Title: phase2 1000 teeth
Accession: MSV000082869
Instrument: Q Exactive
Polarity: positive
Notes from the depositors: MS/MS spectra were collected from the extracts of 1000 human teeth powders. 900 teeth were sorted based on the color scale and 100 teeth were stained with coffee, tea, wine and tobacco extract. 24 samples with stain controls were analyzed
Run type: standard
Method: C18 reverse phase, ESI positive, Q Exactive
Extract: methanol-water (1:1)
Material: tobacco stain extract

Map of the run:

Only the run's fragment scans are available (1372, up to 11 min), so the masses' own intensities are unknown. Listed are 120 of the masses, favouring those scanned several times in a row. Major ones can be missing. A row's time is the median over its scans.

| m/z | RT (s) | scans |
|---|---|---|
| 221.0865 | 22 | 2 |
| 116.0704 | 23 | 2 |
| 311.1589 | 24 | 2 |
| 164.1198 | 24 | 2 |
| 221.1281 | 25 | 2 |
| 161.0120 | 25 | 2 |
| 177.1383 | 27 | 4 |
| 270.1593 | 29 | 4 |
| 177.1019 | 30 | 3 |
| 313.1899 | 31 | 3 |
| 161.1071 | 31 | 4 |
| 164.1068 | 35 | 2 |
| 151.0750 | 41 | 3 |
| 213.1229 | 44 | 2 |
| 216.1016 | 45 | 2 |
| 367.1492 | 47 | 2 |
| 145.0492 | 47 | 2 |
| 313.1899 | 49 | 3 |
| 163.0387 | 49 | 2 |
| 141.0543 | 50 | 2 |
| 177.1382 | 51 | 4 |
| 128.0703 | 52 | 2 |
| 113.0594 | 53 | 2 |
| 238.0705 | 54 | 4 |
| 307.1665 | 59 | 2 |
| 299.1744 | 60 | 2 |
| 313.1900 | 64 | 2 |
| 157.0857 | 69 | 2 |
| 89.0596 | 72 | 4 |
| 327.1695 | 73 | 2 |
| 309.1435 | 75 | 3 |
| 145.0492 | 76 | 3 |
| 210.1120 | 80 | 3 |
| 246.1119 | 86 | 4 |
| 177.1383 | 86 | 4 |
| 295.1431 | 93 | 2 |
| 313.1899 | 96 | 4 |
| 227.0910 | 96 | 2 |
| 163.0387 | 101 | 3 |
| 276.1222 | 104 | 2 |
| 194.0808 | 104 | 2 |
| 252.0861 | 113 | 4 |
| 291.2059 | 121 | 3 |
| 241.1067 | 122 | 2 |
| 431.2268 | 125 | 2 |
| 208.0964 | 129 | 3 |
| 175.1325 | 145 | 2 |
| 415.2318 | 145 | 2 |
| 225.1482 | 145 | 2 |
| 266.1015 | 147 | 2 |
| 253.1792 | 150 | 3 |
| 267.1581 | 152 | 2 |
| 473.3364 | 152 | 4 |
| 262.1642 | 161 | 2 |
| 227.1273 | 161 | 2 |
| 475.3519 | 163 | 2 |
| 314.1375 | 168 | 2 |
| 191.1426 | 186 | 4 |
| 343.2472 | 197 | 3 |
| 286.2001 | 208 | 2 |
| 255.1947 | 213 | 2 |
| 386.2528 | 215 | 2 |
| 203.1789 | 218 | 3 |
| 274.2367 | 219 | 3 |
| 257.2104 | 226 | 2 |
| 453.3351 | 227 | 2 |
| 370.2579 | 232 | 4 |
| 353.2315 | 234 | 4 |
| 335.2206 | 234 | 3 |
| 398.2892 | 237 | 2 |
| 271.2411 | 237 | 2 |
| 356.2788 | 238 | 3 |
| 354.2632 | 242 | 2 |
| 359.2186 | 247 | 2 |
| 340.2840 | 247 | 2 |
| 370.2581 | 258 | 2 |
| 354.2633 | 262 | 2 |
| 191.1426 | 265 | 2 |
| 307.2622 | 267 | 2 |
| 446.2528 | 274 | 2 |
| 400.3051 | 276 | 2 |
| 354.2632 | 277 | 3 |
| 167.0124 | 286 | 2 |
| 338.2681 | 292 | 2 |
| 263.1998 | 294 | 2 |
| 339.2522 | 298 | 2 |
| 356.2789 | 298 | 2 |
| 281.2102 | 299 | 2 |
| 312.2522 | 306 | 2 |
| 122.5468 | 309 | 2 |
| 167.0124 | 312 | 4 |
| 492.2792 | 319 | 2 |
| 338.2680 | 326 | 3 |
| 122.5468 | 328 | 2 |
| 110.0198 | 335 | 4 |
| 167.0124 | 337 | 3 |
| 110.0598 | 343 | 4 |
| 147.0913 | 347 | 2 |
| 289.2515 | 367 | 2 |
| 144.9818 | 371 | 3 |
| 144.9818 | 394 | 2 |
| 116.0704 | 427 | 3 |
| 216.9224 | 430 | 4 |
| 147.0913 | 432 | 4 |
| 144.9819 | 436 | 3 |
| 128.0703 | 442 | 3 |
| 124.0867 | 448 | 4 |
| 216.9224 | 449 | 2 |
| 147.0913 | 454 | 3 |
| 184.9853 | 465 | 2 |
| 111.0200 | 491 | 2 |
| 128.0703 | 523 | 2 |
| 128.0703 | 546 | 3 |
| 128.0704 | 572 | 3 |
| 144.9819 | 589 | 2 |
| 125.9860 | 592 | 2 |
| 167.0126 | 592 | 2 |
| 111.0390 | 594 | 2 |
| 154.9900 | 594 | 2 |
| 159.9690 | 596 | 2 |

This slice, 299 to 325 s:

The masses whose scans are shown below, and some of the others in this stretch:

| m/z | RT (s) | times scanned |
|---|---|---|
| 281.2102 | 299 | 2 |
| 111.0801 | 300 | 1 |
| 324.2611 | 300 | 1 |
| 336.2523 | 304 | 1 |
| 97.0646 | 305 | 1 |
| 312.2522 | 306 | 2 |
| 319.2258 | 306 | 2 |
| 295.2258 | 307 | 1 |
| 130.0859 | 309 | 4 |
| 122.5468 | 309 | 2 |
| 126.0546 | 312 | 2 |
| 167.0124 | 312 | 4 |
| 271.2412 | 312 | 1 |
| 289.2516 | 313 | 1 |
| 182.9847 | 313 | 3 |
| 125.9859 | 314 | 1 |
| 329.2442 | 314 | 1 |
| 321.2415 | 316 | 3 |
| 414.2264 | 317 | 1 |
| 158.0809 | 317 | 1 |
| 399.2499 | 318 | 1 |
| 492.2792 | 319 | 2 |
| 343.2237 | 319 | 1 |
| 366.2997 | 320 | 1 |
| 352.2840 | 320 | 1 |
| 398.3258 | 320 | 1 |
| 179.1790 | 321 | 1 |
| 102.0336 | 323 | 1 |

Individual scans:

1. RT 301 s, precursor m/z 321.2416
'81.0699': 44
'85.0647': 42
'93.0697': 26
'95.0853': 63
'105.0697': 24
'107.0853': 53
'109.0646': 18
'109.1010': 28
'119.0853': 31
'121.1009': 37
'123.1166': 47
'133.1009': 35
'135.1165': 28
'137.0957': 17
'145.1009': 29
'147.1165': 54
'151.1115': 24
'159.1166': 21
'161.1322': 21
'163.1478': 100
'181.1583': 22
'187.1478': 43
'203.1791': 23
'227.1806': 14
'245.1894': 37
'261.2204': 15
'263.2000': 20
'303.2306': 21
Composition C20H33O3+; not identified further. (p = 1.00).
Peak formulas, by exact mass: 81.0699 = C6H9+; 85.0647 = C5H9O+; 93.0697 = C7H9+; 95.0853 = C7H11+; 105.0697 = C8H9+; 107.0853 = C8H11+; 109.0646 = C7H9O+; 109.1010 = C8H13+; 119.0853 = C9H11+; 121.1009 = C9H13+; 123.1166 = C9H15+; 133.1009 = C10H13+; 135.1165 = C10H15+; 137.0957 = C9H13O+; 145.1009 = C11H13+; 147.1165 = C11H15+; 151.1115 = C10H15O+; 159.1166 = C12H15+; 161.1322 = C12H17+; 163.1478 = C12H19+; 181.1583 = C12H21O+; 187.1478 = C14H19+; 203.1791 = C15H23+; 245.1894 = C17H25O+ (C3H8O2 lost); 261.2204 = C18H29O+ (C2H4O2 lost); 263.2000 = C17H27O2+ (C3H6O lost); 303.2306 = C20H31O2+ (H2O lost)

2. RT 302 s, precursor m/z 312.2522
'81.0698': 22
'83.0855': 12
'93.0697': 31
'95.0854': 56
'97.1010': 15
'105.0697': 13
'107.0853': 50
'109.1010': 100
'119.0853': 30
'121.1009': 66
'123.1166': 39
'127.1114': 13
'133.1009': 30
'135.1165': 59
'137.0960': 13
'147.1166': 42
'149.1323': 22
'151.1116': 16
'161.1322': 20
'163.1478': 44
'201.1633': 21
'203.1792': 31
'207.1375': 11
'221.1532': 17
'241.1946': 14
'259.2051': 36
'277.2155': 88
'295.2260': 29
Likely formula C18H30O3 ([M+NH4]+, ion C18H34NO3+). (p = 0.83).
Peak formulas, by exact mass: 81.0698 = C6H9+; 83.0855 = C6H11+; 93.0697 = C7H9+; 95.0854 = C7H11+; 97.1010 = C7H13+; 105.0697 = C8H9+; 107.0853 = C8H11+; 109.1010 = C8H13+; 119.0853 = C9H11+; 121.1009 = C9H13+; 123.1166 = C9H15+; 127.1114 = C8H15O+; 133.1009 = C10H13+; 135.1165 = C10H15+; 137.0960 = C9H13O+; 147.1166 = C11H15+; 149.1323 = C11H17+; 151.1116 = C10H15O+; 161.1322 = C12H17+; 163.1478 = C12H19+; 201.1633 = C15H21+; 203.1792 = C15H23+; 241.1946 = C18H25+; 259.2051 = C18H27O+ (2 H2O + NH3 lost); 277.2155 = C18H29O2+ (H2O + NH3 lost); 295.2260 = C18H31O3+ (NH3 lost)

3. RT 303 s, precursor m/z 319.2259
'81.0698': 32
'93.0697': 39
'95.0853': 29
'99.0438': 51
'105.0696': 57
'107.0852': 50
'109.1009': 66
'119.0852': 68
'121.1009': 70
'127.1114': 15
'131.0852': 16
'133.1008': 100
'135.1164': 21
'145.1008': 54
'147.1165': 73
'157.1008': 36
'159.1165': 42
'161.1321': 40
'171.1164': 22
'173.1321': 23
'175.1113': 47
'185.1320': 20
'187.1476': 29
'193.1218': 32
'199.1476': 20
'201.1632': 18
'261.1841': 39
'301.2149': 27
Composition C20H31O3+; not identified further. (p = 1.00).
Peak formulas, by exact mass: 81.0698 = C6H9+; 93.0697 = C7H9+; 95.0853 = C7H11+; 99.0438 = C5H7O2+; 105.0696 = C8H9+; 107.0852 = C8H11+; 109.1009 = C8H13+; 119.0852 = C9H11+; 121.1009 = C9H13+; 127.1114 = C8H15O+; 131.0852 = C10H11+; 133.1008 = C10H13+; 135.1164 = C10H15+; 145.1008 = C11H13+; 147.1165 = C11H15+; 157.1008 = C12H13+; 159.1165 = C12H15+; 161.1321 = C12H17+; 171.1164 = C13H15+; 173.1321 = C13H17+; 175.1113 = C12H15O+; 185.1320 = C14H17+; 187.1476 = C14H19+; 193.1218 = C12H17O2+; 199.1476 = C15H19+; 201.1632 = C15H21+; 261.1841 = C17H25O2+ (C3H6O lost); 301.2149 = C20H29O2+ (H2O lost)

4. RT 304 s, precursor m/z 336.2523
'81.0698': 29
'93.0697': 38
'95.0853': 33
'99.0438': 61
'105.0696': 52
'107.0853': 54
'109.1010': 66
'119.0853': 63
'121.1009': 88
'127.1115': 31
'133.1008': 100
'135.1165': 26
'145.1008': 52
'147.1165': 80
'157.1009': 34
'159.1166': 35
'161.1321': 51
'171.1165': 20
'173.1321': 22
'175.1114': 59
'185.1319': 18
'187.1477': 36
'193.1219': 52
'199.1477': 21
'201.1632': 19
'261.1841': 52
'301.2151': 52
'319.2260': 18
Composition C20H34NO3+; not identified further. (p = 0.99).
Peak formulas, by exact mass: 81.0698 = C6H9+; 93.0697 = C7H9+; 95.0853 = C7H11+; 99.0438 = C5H7O2+; 105.0696 = C8H9+; 107.0853 = C8H11+; 109.1010 = C8H13+; 119.0853 = C9H11+; 121.1009 = C9H13+; 127.1115 = C8H15O+; 133.1008 = C10H13+; 135.1165 = C10H15+; 145.1008 = C11H13+; 147.1165 = C11H15+; 157.1009 = C12H13+; 159.1166 = C12H15+; 161.1321 = C12H17+; 171.1165 = C13H15+; 173.1321 = C13H17+; 175.1114 = C12H15O+; 187.1477 = C14H19+; 193.1219 = C12H17O2+; 201.1632 = C15H21+; 261.1841 = C17H25O2+ (C3H9NO lost); 301.2151 = C20H29O2+ (H2O + NH3 lost); 319.2260 = C20H31O3+ (NH3 lost)

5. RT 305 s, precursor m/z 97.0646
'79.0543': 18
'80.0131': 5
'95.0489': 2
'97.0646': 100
Likely formula C6H8O ([M+H]+, ion C6H9O+). (p = 0.87).
Peak formulas, by exact mass: 79.0543 = C6H7+ (H2O lost); 97.0646 = C6H9O+ precursor

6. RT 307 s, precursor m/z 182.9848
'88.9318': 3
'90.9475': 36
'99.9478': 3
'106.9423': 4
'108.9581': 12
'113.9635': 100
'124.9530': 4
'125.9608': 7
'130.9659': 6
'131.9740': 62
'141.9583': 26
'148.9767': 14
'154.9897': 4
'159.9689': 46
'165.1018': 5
Reads as iron adduct ion (FeC5H7N2O2+). (p = 0.91)

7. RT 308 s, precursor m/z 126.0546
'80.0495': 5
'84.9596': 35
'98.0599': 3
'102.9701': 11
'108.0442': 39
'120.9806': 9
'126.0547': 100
Composition C6H8NO2+; not identified further.

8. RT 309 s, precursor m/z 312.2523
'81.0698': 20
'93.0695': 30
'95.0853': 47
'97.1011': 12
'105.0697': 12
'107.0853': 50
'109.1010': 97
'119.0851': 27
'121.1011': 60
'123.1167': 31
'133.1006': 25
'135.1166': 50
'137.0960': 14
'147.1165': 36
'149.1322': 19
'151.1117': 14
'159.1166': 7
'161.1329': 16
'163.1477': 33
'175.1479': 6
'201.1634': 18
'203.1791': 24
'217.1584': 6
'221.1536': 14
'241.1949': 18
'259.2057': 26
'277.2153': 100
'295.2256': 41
Likely formula C18H30O3 ([M+NH4]+, ion C18H34NO3+). (p = 0.88).
Peak formulas, by exact mass: 81.0698 = C6H9+; 93.0695 = C7H9+; 95.0853 = C7H11+; 97.1011 = C7H13+; 105.0697 = C8H9+; 107.0853 = C8H11+; 109.1010 = C8H13+; 119.0851 = C9H11+; 121.1011 = C9H13+; 123.1167 = C9H15+; 133.1006 = C10H13+; 135.1166 = C10H15+; 137.0960 = C9H13O+; 147.1165 = C11H15+; 149.1322 = C11H17+; 151.1117 = C10H15O+; 159.1166 = C12H15+; 161.1329 = C12H17+; 163.1477 = C12H19+; 201.1634 = C15H21+; 203.1791 = C15H23+; 217.1584 = C15H21O+; 241.1949 = C18H25+; 259.2057 = C18H27O+ (2 H2O + NH3 lost); 277.2153 = C18H29O2+ (H2O + NH3 lost); 295.2256 = C18H31O3+ (NH3 lost)

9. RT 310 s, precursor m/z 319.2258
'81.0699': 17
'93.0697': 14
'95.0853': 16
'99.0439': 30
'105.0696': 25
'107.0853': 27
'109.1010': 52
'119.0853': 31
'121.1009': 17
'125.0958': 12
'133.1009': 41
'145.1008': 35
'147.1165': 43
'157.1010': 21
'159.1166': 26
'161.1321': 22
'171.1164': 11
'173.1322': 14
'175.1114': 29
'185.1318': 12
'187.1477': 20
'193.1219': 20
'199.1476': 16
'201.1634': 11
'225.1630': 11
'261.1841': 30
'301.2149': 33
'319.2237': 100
Formula C20H30O3, ion [M+H]+. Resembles 7-hydroxy-10-(hydroxymethyl)-4,8,11,15-tetramethylbicyclo[11.2.0]pentadeca-4,8,14-trien-6-one (CC1=CC(=O)C(O)C(C)=CC(CO)C(C)CC2C=C(C)C2CC1) but not peak for peak; possibly an isomer. Ambiguous: CC1=CC(=O)C(=O)C(C)CC(CO)C(C)CC2C=C(C)C2CC1 fits too. Class: Organic oxygen compounds / Organooxygen compounds.
Peak formulas, by exact mass: 81.0699 = C6H9+; 93.0697 = C7H9+; 95.0853 = C7H11+; 105.0696 = C8H9+; 107.0853 = C8H11+; 109.1010 = C8H13+; 119.0853 = C9H11+; 121.1009 = C9H13+; 133.1009 = C10H13+; 145.1008 = C11H13+; 147.1165 = C11H15+; 157.1010 = C12H13+; 159.1166 = C12H15+; 161.1321 = C12H17+; 171.1164 = C13H15+; 173.1322 = C13H17+; 175.1114 = C12H15O+; 185.1318 = C14H17+; 187.1477 = C14H19+; 199.1476 = C15H19+; 201.1634 = C15H21+; 319.2237 = C20H31O3+ precursor

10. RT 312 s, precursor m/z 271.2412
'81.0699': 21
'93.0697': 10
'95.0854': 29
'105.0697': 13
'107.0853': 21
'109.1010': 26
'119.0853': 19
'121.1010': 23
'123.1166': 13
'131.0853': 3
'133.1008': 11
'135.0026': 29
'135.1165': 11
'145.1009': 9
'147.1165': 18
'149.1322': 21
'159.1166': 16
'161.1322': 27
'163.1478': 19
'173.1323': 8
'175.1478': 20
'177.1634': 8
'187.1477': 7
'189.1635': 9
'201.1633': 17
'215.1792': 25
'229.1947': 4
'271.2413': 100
Composition C20H31+; not identified further. (p = 1.00).
Peak formulas, by exact mass: 81.0699 = C6H9+; 93.0697 = C7H9+; 95.0854 = C7H11+; 105.0697 = C8H9+; 107.0853 = C8H11+; 109.1010 = C8H13+; 119.0853 = C9H11+; 121.1010 = C9H13+; 123.1166 = C9H15+; 131.0853 = C10H11+; 133.1008 = C10H13+; 135.1165 = C10H15+; 145.1009 = C11H13+; 147.1165 = C11H15+; 149.1322 = C11H17+; 159.1166 = C12H15+; 161.1322 = C12H17+; 163.1478 = C12H19+; 173.1323 = C13H17+ (C7H14 lost); 175.1478 = C13H19+ (C7H12 lost); 177.1634 = C13H21+ (C7H10 lost); 187.1477 = C14H19+ (C6H12 lost); 189.1635 = C14H21+ (C6H10 lost); 201.1633 = C15H21+ (C5H10 lost); 215.1792 = C16H23+ (C4H8 lost); 229.1947 = C17H25+ (C3H6 lost); 271.2413 = C20H31+ precursor

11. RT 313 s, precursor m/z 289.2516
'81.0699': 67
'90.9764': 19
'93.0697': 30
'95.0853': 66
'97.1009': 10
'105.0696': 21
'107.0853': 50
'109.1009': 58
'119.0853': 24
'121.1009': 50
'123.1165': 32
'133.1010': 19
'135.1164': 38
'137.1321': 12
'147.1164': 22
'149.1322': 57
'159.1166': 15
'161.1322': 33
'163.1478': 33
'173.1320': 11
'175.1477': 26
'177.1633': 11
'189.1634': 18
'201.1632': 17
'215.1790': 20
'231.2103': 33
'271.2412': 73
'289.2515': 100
Likely formula C20H32O ([M+H]+, ion C20H33O+). (p = 0.82).
Peak formulas, by exact mass: 81.0699 = C6H9+; 93.0697 = C7H9+; 95.0853 = C7H11+; 97.1009 = C7H13+; 105.0696 = C8H9+; 107.0853 = C8H11+; 109.1009 = C8H13+; 119.0853 = C9H11+; 121.1009 = C9H13+; 123.1165 = C9H15+; 133.1010 = C10H13+; 135.1164 = C10H15+; 137.1321 = C10H17+; 147.1164 = C11H15+; 149.1322 = C11H17+; 159.1166 = C12H15+; 161.1322 = C12H17+; 163.1478 = C12H19+; 173.1320 = C13H17+; 175.1477 = C13H19+; 177.1633 = C13H21+; 189.1634 = C14H21+; 201.1632 = C15H21+ (C5H12O lost); 215.1790 = C16H23+ (C4H10O lost); 231.2103 = C17H27+ (C3H6O lost); 271.2412 = C20H31+ (H2O lost); 289.2515 = C20H33O+ precursor

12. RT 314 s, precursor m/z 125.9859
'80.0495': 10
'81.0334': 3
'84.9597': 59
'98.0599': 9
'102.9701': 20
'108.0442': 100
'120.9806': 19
Reads as calcium adduct ion (CaC3H4NO2+). (p = 0.65)

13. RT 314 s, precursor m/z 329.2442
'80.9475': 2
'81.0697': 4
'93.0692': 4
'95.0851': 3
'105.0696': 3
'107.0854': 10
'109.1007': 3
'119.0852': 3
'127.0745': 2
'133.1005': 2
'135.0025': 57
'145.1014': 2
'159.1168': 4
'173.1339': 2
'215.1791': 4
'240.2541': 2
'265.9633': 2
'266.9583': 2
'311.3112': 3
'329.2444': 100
By mass alone: 119.0852 C9H11+, 107.0854 C8H11+, 105.0696 C8H9+, 93.0692 C7H9+, 81.0697 C6H9+.

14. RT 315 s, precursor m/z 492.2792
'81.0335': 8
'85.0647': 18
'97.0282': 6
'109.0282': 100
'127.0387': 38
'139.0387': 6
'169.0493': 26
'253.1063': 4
Likely formula C23H38O10 ([M+NH4]+, ion C23H42NO10+). (p = 0.99). Class: Carboxylic acids and derivatives.
Peak formulas, by exact mass: 81.0335 = C5H5O+; 85.0647 = C5H9O+; 97.0282 = C5H5O2+; 109.0282 = C6H5O2+; 127.0387 = C6H7O3+; 139.0387 = C7H7O3+; 169.0493 = C8H9O4+

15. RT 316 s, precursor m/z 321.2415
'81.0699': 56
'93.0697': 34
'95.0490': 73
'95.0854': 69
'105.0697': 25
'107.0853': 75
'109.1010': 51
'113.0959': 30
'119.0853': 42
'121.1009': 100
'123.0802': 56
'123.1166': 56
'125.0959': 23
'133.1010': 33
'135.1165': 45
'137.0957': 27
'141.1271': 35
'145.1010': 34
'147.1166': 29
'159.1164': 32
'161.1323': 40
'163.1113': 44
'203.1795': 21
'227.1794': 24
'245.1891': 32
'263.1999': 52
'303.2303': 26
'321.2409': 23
Composition C20H33O3+; not identified further. (p = 1.00).
Peak formulas, by exact mass: 81.0699 = C6H9+; 93.0697 = C7H9+; 95.0490 = C6H7O+; 95.0854 = C7H11+; 105.0697 = C8H9+; 107.0853 = C8H11+; 109.1010 = C8H13+; 113.0959 = C7H13O+; 119.0853 = C9H11+; 121.1009 = C9H13+; 123.0802 = C8H11O+; 123.1166 = C9H15+; 125.0959 = C8H13O+; 133.1010 = C10H13+; 135.1165 = C10H15+; 137.0957 = C9H13O+; 141.1271 = C9H17O+; 145.1010 = C11H13+; 147.1166 = C11H15+; 159.1164 = C12H15+; 161.1323 = C12H17+; 163.1113 = C11H15O+; 203.1795 = C15H23+; 227.1794 = C17H23+; 245.1891 = C17H25O+ (C3H8O2 lost); 263.1999 = C17H27O2+ (C3H6O lost); 303.2303 = C20H31O2+ (H2O lost); 321.2409 = C20H33O3+ precursor

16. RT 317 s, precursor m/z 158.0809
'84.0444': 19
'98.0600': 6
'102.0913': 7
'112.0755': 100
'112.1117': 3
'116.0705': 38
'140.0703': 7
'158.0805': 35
Composition C7H12NO3+; not identified further. (p = 1.00). Class: Carboxylic acids and derivatives.
Structure candidates, most likely first: 2-(ethylamino)pentanedioic acid, CCNC(CCC(=O)O)C(=O)O as [M+H-H2O]+, p=10%; 1-ethyl-5-oxopyrrolidine-2-carboxylic acid, CCN1C(=O)CCC1C(=O)O as [M+H]+, p=6%; none of these, p=84%
Peak formulas, by exact mass: 84.0444 = C4H6NO+ (C3H6O2 lost); 98.0600 = C5H8NO+ (C2H4O2 lost); 102.0913 = C5H12NO+ (C2O2 lost); 112.0755 = C6H10NO+ (CH2O2 lost); 116.0705 = C5H10NO2+ (C2H2O lost); 140.0703 = C7H10NO2+ (H2O lost); 158.0805 = C7H12NO3+ precursor

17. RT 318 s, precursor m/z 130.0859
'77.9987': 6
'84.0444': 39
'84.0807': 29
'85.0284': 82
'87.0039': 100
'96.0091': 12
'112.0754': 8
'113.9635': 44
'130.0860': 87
Composition C6H12NO2+; not identified further.

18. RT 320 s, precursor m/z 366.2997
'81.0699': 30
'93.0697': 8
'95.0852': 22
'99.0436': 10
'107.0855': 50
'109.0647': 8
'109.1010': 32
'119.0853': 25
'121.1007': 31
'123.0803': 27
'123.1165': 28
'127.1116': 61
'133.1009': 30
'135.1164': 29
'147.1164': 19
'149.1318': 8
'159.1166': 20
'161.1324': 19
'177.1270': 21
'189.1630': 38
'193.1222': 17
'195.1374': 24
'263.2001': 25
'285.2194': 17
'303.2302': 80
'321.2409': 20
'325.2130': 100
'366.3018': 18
Best ion formula, uncertain: C22H40NO3+. (p = 0.84).
Peak formulas, by exact mass: 81.0699 = C6H9+; 93.0697 = C7H9+; 95.0852 = C7H11+; 99.0436 = C5H7O2+; 107.0855 = C8H11+; 109.0647 = C7H9O+; 109.1010 = C8H13+; 119.0853 = C9H11+; 121.1007 = C9H13+; 123.0803 = C8H11O+; 123.1165 = C9H15+; 127.1116 = C8H15O+; 133.1009 = C10H13+; 135.1164 = C10H15+; 147.1164 = C11H15+; 149.1318 = C11H17+; 159.1166 = C12H15+; 161.1324 = C12H17+; 177.1270 = C12H17O+; 189.1630 = C14H21+; 193.1222 = C12H17O2+; 195.1374 = C12H19O2+; 263.2001 = C17H27O2+; 321.2409 = C20H33O3+ (C2H7N lost); 366.3018 = C22H40NO3+ precursor

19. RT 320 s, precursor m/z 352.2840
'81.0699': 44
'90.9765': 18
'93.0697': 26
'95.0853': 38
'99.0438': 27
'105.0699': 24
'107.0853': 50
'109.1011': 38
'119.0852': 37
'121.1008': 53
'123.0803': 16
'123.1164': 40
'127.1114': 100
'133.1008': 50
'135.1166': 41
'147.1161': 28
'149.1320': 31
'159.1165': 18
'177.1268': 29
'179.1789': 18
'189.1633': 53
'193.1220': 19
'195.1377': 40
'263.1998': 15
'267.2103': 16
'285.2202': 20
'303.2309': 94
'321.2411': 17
Best ion formula, uncertain: C21H38NO3+. (p = 0.76).
Peak formulas, by exact mass: 81.0699 = C6H9+; 93.0697 = C7H9+; 95.0853 = C7H11+; 99.0438 = C5H7O2+; 105.0699 = C8H9+; 107.0853 = C8H11+; 109.1011 = C8H13+; 119.0852 = C9H11+; 121.1008 = C9H13+; 123.0803 = C8H11O+; 123.1164 = C9H15+; 127.1114 = C8H15O+; 133.1008 = C10H13+; 135.1166 = C10H15+; 147.1161 = C11H15+; 149.1320 = C11H17+; 159.1165 = C12H15+; 177.1268 = C12H17O+; 179.1789 = C13H23+; 189.1633 = C14H21+; 193.1220 = C12H17O2+; 195.1377 = C12H19O2+; 263.1998 = C17H27O2+ (C4H11NO lost); 267.2103 = C20H27+; 285.2202 = C20H29O+; 303.2309 = C20H31O2+; 321.2411 = C20H33O3+ (CH5N lost)

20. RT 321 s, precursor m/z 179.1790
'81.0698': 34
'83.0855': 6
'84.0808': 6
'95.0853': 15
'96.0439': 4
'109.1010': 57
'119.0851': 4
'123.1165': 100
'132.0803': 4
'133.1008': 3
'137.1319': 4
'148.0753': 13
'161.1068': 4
Composition C13H23+; not identified further. (p = 1.00).
Peak formulas, by exact mass: 81.0698 = C6H9+ (C7H14 lost); 83.0855 = C6H11+ (C7H12 lost); 95.0853 = C7H11+ (C6H12 lost); 109.1010 = C8H13+ (C5H10 lost); 123.1165 = C9H15+ (C4H8 lost)

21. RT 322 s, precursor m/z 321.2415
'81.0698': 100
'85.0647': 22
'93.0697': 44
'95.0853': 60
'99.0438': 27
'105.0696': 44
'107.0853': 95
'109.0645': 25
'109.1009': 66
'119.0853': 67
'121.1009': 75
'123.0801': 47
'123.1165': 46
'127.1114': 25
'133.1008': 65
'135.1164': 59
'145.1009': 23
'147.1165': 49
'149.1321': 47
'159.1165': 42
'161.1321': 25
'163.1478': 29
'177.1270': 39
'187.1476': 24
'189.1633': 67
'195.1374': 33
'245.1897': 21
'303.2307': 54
Composition C20H33O3+; not identified further. (p = 1.00).
Peak formulas, by exact mass: 81.0698 = C6H9+; 85.0647 = C5H9O+; 93.0697 = C7H9+; 95.0853 = C7H11+; 99.0438 = C5H7O2+; 105.0696 = C8H9+; 107.0853 = C8H11+; 109.0645 = C7H9O+; 109.1009 = C8H13+; 119.0853 = C9H11+; 121.1009 = C9H13+; 123.0801 = C8H11O+; 123.1165 = C9H15+; 127.1114 = C8H15O+; 133.1008 = C10H13+; 135.1164 = C10H15+; 145.1009 = C11H13+; 147.1165 = C11H15+; 149.1321 = C11H17+; 159.1165 = C12H15+; 161.1321 = C12H17+; 163.1478 = C12H19+; 177.1270 = C12H17O+; 187.1476 = C14H19+; 189.1633 = C14H21+; 195.1374 = C12H19O2+; 245.1897 = C17H25O+ (C3H8O2 lost); 303.2307 = C20H31O2+ (H2O lost)

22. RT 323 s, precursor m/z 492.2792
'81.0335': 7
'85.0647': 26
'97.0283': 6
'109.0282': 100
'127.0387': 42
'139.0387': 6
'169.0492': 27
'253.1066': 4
Likely formula C23H38O10 ([M+NH4]+, ion C23H42NO10+). (p = 0.99). Class: Carboxylic acids and derivatives.
Peak formulas, by exact mass: 81.0335 = C5H5O+; 85.0647 = C5H9O+; 97.0283 = C5H5O2+; 109.0282 = C6H5O2+; 127.0387 = C6H7O3+; 139.0387 = C7H7O3+; 169.0492 = C8H9O4+

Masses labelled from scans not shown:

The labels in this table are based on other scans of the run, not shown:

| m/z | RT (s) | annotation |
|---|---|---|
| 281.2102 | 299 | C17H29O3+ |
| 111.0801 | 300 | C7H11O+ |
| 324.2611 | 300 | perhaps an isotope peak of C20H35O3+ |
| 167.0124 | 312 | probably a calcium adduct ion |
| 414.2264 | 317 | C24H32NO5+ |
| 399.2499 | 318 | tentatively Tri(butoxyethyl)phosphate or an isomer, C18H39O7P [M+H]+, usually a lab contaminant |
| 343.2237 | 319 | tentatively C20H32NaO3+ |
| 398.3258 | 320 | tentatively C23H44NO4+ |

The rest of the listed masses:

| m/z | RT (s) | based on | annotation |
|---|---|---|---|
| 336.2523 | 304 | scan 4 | C20H34NO3+ |
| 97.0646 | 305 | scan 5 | probably C6H8O [M+H]+ |
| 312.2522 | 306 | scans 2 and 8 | probably C18H30O3 [M+NH4]+ |
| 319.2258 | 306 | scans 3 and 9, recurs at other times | tentatively 7-hydroxy-10-(hydroxymethyl)-4,8,11,15-tetramethylbicyclo[11.2.0]pentadeca-4,8,14-trien-6-one or an isomer, C20H30O3 [M+H]+ (perhaps background, or a peak's tail) |
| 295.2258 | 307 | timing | probably [M+H]+ of the molecule that gives 312.2522 (C18H30O3) |
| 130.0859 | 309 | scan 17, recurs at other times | probably C6H12NO2+ (perhaps background, or a peak's tail) |
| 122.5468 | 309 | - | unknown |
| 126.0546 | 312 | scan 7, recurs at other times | probably C6H8NO2+ (perhaps background, or a peak's tail) |
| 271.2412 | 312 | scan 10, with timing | probably [M+H-H2O]+ of the molecule that gives 289.2516 (C20H32O) |
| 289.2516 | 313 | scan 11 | probably C20H32O [M+H]+ |
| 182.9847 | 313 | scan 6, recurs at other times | probably an iron adduct ion (perhaps background, or a peak's tail) |
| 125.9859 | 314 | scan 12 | probably a calcium adduct ion |
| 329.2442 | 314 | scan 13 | unknown |
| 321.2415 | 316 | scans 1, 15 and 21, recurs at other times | C20H33O3+ (perhaps background, or a peak's tail) |
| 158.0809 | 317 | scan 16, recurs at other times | C7H12NO3+ (perhaps background, or a peak's tail) |
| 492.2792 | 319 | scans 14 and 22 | probably C23H38O10 [M+NH4]+ |
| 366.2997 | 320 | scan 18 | tentatively C22H40NO3+ |
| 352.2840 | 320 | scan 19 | tentatively C21H38NO3+ |
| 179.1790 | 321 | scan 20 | C13H23+ |
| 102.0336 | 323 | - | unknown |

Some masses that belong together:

- At 306 s, 2 masses probably come from one molecule, C18H30O3: 312.2522 [M+NH4]+ and 295.2258 [M+H]+.
- At 313 s, 2 masses probably come from one molecule, C20H32O: 289.2516 [M+H]+ and 271.2412 [M+H-H2O]+.